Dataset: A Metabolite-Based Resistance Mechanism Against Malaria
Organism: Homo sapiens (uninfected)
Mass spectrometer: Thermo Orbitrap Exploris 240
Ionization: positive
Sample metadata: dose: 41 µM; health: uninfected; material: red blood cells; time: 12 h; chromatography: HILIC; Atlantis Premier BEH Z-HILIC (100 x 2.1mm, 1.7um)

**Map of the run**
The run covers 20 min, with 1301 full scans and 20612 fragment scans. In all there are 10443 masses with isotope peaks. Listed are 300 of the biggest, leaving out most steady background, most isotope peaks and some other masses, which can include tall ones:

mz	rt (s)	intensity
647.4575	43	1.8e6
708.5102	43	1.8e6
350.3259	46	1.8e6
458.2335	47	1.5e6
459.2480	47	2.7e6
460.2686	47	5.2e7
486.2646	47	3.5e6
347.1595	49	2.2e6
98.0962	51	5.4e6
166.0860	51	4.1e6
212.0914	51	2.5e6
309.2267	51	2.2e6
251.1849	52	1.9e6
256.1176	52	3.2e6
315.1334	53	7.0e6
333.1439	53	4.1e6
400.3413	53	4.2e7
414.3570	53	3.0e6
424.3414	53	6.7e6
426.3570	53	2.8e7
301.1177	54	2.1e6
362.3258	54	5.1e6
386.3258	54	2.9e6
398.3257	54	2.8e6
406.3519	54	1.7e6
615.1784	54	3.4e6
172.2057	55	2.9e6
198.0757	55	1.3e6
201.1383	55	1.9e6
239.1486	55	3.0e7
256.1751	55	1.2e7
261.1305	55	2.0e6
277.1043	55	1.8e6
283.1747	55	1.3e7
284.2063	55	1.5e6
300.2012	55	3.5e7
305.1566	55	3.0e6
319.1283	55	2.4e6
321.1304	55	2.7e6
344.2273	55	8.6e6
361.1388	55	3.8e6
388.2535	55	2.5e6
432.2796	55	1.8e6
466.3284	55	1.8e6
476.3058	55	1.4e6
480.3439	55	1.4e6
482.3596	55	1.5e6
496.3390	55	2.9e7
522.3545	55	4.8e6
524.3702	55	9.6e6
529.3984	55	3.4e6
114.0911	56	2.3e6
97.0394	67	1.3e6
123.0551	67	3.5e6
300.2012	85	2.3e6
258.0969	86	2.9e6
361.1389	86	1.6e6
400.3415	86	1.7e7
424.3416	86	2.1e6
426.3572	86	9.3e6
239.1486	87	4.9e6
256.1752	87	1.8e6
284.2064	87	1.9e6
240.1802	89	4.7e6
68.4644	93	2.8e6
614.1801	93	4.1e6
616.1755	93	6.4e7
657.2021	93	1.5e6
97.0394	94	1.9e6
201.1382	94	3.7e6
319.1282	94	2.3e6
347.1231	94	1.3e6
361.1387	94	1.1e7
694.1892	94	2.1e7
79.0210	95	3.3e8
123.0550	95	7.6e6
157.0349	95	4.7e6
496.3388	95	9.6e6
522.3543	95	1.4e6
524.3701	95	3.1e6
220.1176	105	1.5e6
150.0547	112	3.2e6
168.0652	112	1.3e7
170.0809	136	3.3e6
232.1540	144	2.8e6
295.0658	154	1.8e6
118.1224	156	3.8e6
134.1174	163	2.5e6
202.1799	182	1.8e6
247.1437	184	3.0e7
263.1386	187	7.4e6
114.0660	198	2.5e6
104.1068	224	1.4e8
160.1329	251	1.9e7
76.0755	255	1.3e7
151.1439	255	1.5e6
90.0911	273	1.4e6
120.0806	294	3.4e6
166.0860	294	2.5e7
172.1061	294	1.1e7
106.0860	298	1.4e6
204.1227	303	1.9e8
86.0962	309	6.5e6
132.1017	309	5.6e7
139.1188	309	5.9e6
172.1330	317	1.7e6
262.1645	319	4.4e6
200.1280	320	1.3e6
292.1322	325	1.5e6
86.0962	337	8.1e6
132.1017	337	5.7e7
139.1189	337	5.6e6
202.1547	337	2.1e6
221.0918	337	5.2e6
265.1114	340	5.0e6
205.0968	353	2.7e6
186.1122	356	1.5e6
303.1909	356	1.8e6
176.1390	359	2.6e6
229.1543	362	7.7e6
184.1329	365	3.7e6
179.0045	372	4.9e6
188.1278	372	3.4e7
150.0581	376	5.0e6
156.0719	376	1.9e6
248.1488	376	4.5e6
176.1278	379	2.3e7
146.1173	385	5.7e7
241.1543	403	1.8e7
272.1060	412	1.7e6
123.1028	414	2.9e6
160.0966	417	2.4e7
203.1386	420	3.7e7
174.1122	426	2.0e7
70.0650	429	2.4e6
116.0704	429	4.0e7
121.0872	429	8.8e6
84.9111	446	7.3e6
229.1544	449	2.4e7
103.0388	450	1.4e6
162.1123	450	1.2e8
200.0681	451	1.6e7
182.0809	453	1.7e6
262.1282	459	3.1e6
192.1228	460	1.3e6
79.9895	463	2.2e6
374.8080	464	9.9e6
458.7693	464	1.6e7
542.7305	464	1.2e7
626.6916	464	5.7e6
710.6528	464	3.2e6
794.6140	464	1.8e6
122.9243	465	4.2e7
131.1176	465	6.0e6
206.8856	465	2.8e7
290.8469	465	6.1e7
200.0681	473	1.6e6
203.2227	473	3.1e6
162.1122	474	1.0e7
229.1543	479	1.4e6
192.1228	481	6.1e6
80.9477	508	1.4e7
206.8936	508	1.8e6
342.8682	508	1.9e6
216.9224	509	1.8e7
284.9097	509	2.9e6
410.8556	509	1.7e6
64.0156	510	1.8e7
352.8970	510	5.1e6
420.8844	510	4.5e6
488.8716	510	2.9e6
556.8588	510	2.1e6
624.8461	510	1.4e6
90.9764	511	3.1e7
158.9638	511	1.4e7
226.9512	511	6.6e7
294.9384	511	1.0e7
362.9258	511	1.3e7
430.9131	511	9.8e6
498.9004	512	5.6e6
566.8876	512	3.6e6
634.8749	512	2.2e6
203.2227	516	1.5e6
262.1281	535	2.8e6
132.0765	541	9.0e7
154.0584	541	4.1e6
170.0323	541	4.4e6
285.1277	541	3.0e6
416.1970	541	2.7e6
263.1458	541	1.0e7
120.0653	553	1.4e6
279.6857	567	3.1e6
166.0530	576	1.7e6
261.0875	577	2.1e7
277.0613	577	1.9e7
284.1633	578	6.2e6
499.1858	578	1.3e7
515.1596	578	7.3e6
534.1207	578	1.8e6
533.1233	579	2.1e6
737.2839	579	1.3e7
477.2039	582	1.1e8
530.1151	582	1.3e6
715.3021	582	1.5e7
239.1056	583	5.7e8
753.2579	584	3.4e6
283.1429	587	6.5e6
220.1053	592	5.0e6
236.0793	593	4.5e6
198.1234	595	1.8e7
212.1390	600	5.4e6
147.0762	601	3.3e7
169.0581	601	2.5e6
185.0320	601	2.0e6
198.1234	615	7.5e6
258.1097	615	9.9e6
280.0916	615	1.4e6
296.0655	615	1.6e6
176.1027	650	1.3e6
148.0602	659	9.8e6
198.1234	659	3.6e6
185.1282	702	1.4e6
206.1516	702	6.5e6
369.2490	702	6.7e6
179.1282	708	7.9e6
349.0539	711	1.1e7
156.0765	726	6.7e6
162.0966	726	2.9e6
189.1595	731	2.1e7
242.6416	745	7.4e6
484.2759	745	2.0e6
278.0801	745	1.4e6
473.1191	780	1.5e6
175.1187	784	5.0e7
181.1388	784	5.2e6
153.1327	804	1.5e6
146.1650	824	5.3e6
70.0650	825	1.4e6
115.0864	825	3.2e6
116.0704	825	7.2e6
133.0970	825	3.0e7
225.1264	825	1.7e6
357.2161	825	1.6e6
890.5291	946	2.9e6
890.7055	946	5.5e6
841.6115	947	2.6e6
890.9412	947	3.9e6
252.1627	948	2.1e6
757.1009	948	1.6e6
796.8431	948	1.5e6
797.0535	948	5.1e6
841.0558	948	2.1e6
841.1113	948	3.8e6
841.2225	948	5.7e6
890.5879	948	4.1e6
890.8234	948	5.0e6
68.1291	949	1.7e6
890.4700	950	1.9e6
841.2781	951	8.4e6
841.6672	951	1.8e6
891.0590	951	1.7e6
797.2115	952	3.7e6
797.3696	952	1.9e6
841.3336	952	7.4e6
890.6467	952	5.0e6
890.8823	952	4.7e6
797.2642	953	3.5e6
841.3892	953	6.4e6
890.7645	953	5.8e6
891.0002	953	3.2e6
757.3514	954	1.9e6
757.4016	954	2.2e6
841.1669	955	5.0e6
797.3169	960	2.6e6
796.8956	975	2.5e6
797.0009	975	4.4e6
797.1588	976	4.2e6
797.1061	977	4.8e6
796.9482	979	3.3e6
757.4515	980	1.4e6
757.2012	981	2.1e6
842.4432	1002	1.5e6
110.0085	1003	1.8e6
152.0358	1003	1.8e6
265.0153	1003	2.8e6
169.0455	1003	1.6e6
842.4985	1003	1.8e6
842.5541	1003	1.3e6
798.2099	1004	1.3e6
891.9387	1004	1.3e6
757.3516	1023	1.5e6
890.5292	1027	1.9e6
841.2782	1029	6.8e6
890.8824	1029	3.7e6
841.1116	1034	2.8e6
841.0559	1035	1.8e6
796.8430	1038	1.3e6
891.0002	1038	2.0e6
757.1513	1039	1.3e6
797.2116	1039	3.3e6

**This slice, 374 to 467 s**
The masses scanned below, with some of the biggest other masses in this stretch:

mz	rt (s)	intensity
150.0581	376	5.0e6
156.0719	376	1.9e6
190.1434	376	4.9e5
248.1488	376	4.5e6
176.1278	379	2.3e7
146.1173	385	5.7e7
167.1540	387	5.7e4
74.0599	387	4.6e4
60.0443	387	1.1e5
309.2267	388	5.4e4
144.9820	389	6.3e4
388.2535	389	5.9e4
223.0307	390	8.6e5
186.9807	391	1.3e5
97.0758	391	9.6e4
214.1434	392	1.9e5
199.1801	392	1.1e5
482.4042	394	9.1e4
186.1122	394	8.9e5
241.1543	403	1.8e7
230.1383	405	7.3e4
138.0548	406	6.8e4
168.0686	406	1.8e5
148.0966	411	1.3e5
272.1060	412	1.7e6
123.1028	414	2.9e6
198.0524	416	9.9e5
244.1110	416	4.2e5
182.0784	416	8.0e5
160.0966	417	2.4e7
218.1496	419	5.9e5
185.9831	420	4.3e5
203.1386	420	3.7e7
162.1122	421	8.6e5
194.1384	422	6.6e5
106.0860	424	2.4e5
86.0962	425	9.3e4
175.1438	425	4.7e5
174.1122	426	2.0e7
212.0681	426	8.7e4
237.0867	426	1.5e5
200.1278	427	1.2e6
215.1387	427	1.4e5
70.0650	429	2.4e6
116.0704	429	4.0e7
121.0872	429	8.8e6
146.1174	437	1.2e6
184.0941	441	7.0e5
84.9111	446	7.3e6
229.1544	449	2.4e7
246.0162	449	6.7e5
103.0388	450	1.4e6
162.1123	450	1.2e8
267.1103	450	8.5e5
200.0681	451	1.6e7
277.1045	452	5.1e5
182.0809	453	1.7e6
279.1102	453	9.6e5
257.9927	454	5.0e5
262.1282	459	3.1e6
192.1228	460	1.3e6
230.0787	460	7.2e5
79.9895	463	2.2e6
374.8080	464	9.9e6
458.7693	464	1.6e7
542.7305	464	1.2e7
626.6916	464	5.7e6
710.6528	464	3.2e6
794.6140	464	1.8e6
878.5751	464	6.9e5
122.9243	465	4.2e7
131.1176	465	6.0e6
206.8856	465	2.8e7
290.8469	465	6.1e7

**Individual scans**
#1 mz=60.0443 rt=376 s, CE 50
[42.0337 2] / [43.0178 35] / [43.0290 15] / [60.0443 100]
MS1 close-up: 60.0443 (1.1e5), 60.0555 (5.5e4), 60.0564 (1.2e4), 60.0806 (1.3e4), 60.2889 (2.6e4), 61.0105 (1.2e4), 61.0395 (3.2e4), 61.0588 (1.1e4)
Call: The ion is C2H6NO+. Likely class: Carboximidic acids and derivatives.
Peak formulas, by exact mass: 42.0337 = C2H4N+; 43.0178 = C2H3O+; 60.0443 = C2H6NO+ (precursor)

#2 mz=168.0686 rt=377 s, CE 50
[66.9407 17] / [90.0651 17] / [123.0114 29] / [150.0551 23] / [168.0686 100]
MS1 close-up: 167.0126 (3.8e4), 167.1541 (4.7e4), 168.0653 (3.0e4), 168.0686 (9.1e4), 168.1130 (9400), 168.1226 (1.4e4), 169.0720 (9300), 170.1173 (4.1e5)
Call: The ion is C5H14NO3S+. This scan alone may not settle the call.

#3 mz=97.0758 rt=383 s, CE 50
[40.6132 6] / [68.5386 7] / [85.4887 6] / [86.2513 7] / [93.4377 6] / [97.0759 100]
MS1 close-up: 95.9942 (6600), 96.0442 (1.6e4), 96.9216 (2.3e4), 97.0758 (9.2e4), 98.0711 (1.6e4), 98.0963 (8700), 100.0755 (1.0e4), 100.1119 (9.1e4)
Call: The ion is C5H9N2+. This scan alone may not settle the call.

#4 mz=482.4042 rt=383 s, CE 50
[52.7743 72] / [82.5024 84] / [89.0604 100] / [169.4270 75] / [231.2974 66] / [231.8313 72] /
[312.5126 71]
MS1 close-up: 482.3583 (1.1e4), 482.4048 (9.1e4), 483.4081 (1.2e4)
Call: Ion formula probably C25H56NO7+. This scan alone may not settle the call. Some main peaks are unassigned, so the spectrum may be mixed.

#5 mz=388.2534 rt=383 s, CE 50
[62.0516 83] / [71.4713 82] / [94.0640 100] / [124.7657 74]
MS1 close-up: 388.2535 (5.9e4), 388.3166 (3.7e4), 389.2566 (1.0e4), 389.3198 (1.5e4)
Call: Ion formula probably C16H38NO9+. This scan alone may not settle the call. Some main peaks are unassigned, so the spectrum may be mixed.

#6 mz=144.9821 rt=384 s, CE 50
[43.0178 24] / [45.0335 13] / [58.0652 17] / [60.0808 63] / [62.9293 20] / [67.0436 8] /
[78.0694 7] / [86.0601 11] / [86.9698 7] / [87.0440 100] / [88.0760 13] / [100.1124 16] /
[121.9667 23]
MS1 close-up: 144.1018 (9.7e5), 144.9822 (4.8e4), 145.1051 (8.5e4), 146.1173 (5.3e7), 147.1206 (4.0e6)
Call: Likely inorganic or metal-containing ion. This scan alone may not settle the call. The spectrum may be mixed.

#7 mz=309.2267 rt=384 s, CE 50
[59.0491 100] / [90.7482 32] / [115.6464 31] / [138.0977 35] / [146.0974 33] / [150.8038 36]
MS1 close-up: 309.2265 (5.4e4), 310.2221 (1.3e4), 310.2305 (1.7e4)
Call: Likely formula C15H32O6 ([M+H]+, ion C15H33O6+). Some main peaks are unassigned, so the spectrum may be mixed.

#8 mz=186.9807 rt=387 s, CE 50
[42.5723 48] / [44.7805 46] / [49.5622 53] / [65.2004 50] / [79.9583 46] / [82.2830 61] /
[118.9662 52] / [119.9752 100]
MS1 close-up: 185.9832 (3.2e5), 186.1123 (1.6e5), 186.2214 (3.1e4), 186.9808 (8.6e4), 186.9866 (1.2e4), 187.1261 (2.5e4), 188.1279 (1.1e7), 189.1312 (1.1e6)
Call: Likely inorganic or metal-containing ion. This scan alone may not settle the call.

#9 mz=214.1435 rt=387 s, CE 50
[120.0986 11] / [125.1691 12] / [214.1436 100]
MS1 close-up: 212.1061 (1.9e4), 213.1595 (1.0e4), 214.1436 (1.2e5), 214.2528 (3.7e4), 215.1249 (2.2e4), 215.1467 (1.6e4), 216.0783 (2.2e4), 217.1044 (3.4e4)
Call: Ion formula probably C11H20NO3+. This scan alone may not settle the call.

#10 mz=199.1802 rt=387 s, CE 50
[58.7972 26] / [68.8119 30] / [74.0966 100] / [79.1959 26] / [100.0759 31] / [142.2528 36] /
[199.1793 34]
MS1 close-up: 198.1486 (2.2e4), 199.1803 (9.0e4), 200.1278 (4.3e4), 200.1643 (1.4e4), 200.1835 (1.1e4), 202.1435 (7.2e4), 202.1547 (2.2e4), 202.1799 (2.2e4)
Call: Likely formula C11H22N2O ([M+H]+, ion C11H23N2O+). Likely class: Organic carbonic acids and derivatives.
Structure candidates for C11H22N2O [M+H]+, most likely first: 0.22 3-cyclohexyl-1,1-diethylurea, CCN(CC)C(=O)NC1CCCCC1; 0.78 something else
Peak formulas, by exact mass: 74.0966 = C4H12N+; 100.0759 = C5H10NO+; 199.1793 = C11H23N2O+ (precursor)

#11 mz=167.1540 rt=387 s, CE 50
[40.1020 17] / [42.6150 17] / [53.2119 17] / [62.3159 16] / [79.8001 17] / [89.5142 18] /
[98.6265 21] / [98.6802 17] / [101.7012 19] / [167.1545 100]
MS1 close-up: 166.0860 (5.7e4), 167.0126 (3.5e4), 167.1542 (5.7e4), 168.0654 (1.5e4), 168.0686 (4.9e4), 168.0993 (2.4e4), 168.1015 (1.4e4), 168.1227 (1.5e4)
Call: Ion formula probably C10H19N2+. This scan alone may not settle the call. Some main peaks are unassigned, so the spectrum may be mixed.

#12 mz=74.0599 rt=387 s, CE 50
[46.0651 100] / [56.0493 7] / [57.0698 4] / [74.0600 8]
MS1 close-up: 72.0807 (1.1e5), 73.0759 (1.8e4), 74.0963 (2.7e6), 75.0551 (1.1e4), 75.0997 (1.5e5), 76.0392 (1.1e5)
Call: Likely formula C3H7NO ([M+H]+, ion C3H8NO+). The spectrum may be mixed.
Structure candidates for C3H7NO [M+H]+, most likely first: 0.49 Dimethylformamide, CN(C)C=O; 0.11 N-Methylacetamide, CNC(C)=O; 0.40 something else
Peak formulas, by exact mass: 46.0651 = C2H8N+; 56.0493 = C3H6N+; 74.0600 = C3H8NO+ (precursor)

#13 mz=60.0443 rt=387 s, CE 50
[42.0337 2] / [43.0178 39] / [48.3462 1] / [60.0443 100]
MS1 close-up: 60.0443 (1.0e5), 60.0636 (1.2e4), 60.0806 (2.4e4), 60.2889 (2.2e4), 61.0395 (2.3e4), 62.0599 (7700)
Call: The ion is C2H6NO+. Likely class: Carboximidic acids and derivatives.
Peak formulas, by exact mass: 42.0337 = C2H4N+; 43.0178 = C2H3O+; 60.0443 = C2H6NO+ (precursor)

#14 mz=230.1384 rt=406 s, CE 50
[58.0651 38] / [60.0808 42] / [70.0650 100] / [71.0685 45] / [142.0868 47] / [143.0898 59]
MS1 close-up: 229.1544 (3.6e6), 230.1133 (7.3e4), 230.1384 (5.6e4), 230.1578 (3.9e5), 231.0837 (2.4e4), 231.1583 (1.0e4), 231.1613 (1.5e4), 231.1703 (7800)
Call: Ion formula probably C11H20NO4+. This scan alone may not settle the call. The spectrum may be mixed.
Peak formulas, by exact mass: 58.0651 = C3H8N+; 60.0808 = C3H10N+; 70.0650 = C4H8N+; 142.0868 = C7H12NO2+

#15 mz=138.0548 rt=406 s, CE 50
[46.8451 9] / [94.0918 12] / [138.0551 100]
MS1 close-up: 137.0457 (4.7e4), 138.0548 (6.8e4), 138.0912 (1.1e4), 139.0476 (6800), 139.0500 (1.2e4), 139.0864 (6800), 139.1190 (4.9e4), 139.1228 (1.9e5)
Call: The ion is C7H8NO2+. This scan alone may not settle the call.

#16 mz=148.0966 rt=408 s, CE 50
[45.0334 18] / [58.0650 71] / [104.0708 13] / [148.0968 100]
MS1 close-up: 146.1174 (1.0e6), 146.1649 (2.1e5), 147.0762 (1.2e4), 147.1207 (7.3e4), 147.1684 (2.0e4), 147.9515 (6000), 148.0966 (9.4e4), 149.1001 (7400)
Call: The ion is C6H14NO3+.
Peak formulas, by exact mass: 45.0334 = C2H5O+; 58.0650 = C3H8N+; 104.0708 = C4H10NO2+; 148.0968 = C6H14NO3+ (precursor)

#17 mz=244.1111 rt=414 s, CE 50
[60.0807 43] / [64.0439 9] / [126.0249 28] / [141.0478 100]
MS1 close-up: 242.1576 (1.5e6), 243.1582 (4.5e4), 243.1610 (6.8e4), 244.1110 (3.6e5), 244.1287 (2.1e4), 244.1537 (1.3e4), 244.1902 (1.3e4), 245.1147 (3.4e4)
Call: The ion is C10H18N3O2S+.
Structure candidates for C10H17N3O2S [M+H]+, most likely first: 0.46 S-methyl-ergothioneine, CSc1ncc(CC(C(=O)[O-])[N+](C)(C)C)[nH]1; 0.54 something else
Peak formulas, by exact mass: 60.0807 = C3H10N+; 126.0249 = C5H6N2S+•; 141.0478 = C6H9N2S+

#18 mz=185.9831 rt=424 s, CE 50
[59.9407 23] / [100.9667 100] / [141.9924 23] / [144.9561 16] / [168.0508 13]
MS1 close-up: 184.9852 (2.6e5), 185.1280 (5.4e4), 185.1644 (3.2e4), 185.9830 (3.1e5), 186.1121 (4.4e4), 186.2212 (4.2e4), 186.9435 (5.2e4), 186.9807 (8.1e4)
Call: Likely inorganic or metal-containing ion.

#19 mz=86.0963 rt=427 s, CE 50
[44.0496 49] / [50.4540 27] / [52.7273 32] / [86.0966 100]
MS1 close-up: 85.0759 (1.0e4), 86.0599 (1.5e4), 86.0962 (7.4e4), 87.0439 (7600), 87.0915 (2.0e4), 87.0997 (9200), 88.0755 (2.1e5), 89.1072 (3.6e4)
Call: The ion is C5H12N+. This scan alone may not settle the call.

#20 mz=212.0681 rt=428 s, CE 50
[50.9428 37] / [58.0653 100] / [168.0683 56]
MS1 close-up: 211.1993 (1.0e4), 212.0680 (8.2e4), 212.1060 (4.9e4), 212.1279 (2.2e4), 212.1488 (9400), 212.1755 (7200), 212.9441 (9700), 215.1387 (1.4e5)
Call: The ion is C8H15KNO3+. This ion alone may not settle the call.
Peak formulas, by exact mass: 58.0653 = C3H8N+

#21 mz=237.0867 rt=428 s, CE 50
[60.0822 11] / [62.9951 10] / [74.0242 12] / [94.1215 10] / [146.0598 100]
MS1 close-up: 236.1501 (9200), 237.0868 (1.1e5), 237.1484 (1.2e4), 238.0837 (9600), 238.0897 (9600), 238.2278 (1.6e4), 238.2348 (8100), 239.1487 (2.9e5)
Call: Ion formula probably C11H13N2O4+.
Structure candidates for C11H12N2O4 [M+H]+, most likely first: 0.37 Formylkynurenine, NC(CC(=O)c1ccccc1NC=O)C(=O)O; 0.63 something else
Peak formulas, by exact mass: 74.0242 = C2H4NO2+; 146.0598 = C9H8NO+

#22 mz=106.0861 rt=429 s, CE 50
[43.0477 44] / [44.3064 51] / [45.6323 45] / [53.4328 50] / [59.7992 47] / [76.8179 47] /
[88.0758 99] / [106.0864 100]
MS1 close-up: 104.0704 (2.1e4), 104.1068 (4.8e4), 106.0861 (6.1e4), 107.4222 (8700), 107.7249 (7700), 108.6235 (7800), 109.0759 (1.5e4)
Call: The ion is C4H12NO2+. This scan alone may not settle the call. Some main peaks are unassigned, so the spectrum may be mixed.

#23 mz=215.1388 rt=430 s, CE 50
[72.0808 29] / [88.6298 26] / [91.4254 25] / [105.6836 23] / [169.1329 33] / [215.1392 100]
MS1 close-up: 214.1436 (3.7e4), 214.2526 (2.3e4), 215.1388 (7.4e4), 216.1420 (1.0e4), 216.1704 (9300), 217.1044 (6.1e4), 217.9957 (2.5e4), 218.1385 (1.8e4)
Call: The ion is C10H19N2O3+.

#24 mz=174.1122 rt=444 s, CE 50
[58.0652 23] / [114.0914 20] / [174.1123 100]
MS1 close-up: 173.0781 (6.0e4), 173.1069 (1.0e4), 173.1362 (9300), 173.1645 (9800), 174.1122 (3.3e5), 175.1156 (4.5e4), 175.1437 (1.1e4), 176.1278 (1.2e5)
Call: Likely formula C8H15NO3 ([M+H]+, ion C8H16NO3+).
Peak formulas, by exact mass: 58.0652 = C3H8N+; 114.0914 = C6H12NO+; 174.1123 = C8H16NO3+ (precursor)

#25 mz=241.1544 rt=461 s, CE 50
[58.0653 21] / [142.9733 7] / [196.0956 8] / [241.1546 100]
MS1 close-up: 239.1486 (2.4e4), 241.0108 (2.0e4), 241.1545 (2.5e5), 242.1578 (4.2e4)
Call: Ion formula probably C12H21N2O3+.
Peak formulas, by exact mass: 58.0653 = C3H8N+; 241.1546 = C12H21N2O3+ (precursor)

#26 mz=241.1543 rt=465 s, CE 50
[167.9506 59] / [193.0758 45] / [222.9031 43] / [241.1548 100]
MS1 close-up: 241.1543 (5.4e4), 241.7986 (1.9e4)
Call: Ion formula probably C12H21N2O3+. Some main peaks are unassigned, so the spectrum may be mixed.

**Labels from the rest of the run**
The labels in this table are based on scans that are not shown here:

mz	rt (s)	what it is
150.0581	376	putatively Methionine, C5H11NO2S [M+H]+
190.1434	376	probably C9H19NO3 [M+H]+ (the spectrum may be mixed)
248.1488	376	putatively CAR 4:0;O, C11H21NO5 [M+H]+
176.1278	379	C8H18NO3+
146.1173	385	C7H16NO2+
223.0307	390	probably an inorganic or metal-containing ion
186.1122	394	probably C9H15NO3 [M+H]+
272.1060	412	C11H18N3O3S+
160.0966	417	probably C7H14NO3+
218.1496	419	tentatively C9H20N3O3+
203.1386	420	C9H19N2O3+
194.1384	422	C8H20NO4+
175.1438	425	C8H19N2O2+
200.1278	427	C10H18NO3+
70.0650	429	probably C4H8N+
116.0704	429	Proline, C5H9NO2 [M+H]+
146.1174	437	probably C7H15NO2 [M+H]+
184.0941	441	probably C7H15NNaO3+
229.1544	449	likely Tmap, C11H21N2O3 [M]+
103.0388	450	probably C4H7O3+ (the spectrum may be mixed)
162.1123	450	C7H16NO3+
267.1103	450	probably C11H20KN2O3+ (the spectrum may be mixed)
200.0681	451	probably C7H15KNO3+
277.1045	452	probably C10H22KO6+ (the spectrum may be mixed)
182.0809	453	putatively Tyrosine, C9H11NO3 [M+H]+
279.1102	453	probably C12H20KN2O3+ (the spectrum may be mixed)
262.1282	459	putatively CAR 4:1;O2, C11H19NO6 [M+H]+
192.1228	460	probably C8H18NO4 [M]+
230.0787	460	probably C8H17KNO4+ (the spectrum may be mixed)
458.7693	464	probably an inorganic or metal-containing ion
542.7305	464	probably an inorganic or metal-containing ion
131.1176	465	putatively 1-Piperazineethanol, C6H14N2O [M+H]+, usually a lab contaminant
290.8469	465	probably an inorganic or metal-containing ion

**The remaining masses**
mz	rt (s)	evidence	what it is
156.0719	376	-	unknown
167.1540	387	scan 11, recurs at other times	tentatively C10H19N2+ (the spectrum may be mixed) (perhaps background, or a peak's tail)
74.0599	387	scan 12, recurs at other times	probably C3H7NO [M+H]+ (the spectrum may be mixed) (perhaps background, or a peak's tail)
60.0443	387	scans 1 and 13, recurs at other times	C2H6NO+ (perhaps background, or a peak's tail)
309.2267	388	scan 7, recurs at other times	probably C15H32O6 [M+H]+ (the spectrum may be mixed) (perhaps background, or a peak's tail)
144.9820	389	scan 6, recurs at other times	probably an inorganic or metal-containing ion (perhaps background, or a peak's tail)
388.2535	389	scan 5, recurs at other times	tentatively C16H38NO9+ (the spectrum may be mixed) (perhaps background, or a peak's tail)
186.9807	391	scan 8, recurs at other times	probably an inorganic or metal-containing ion (perhaps background, or a peak's tail)
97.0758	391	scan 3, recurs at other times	probably C5H9N2+ (perhaps background, or a peak's tail)
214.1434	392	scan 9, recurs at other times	tentatively C11H20NO3+ (perhaps background, or a peak's tail)
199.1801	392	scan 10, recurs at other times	probably C11H22N2O [M+H]+ (perhaps background, or a peak's tail)
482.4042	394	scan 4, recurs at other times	tentatively C25H56NO7+ (the spectrum may be mixed) (perhaps background, or a peak's tail)
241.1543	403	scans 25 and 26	tentatively C12H21N2O3+
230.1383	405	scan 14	tentatively C11H20NO4+ (the spectrum may be mixed)
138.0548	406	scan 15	probably C7H8NO2+
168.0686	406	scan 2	probably C5H14NO3S+
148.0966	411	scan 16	C6H14NO3+
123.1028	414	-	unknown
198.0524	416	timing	probably [M+K]+ of the molecule that gives 160.0966 (C7H13NO3)
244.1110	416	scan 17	C10H18N3O2S+
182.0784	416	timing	probably [M+Na]+ of the molecule that gives 160.0966 (C7H13NO3)
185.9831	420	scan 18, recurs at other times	probably an inorganic or metal-containing ion (perhaps background, or a peak's tail)
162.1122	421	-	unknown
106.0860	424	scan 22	probably C4H12NO2+ (the spectrum may be mixed)
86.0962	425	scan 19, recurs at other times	probably C5H12N+ (perhaps background, or a peak's tail)
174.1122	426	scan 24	probably C8H15NO3 [M+H]+
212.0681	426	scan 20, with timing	probably [M+K]+ of the molecule that gives 174.1122 (C8H15NO3)
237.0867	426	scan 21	tentatively C11H13N2O4+
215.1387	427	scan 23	probably C10H19N2O3+
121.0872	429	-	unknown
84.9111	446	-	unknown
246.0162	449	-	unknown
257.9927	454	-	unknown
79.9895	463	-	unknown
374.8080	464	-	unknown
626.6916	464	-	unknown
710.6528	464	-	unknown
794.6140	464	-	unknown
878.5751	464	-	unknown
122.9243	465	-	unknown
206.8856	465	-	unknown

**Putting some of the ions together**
- At 417 s, 3 masses probably come from one molecule, C7H13NO3: 160.0966 [M+H]+, 182.0784 [M+Na]+ and 198.0524 [M+K]+.
- At 426 s, 2 masses probably come from one molecule, C8H15NO3: 174.1122 [M+H]+ and 212.0681 [M+K]+.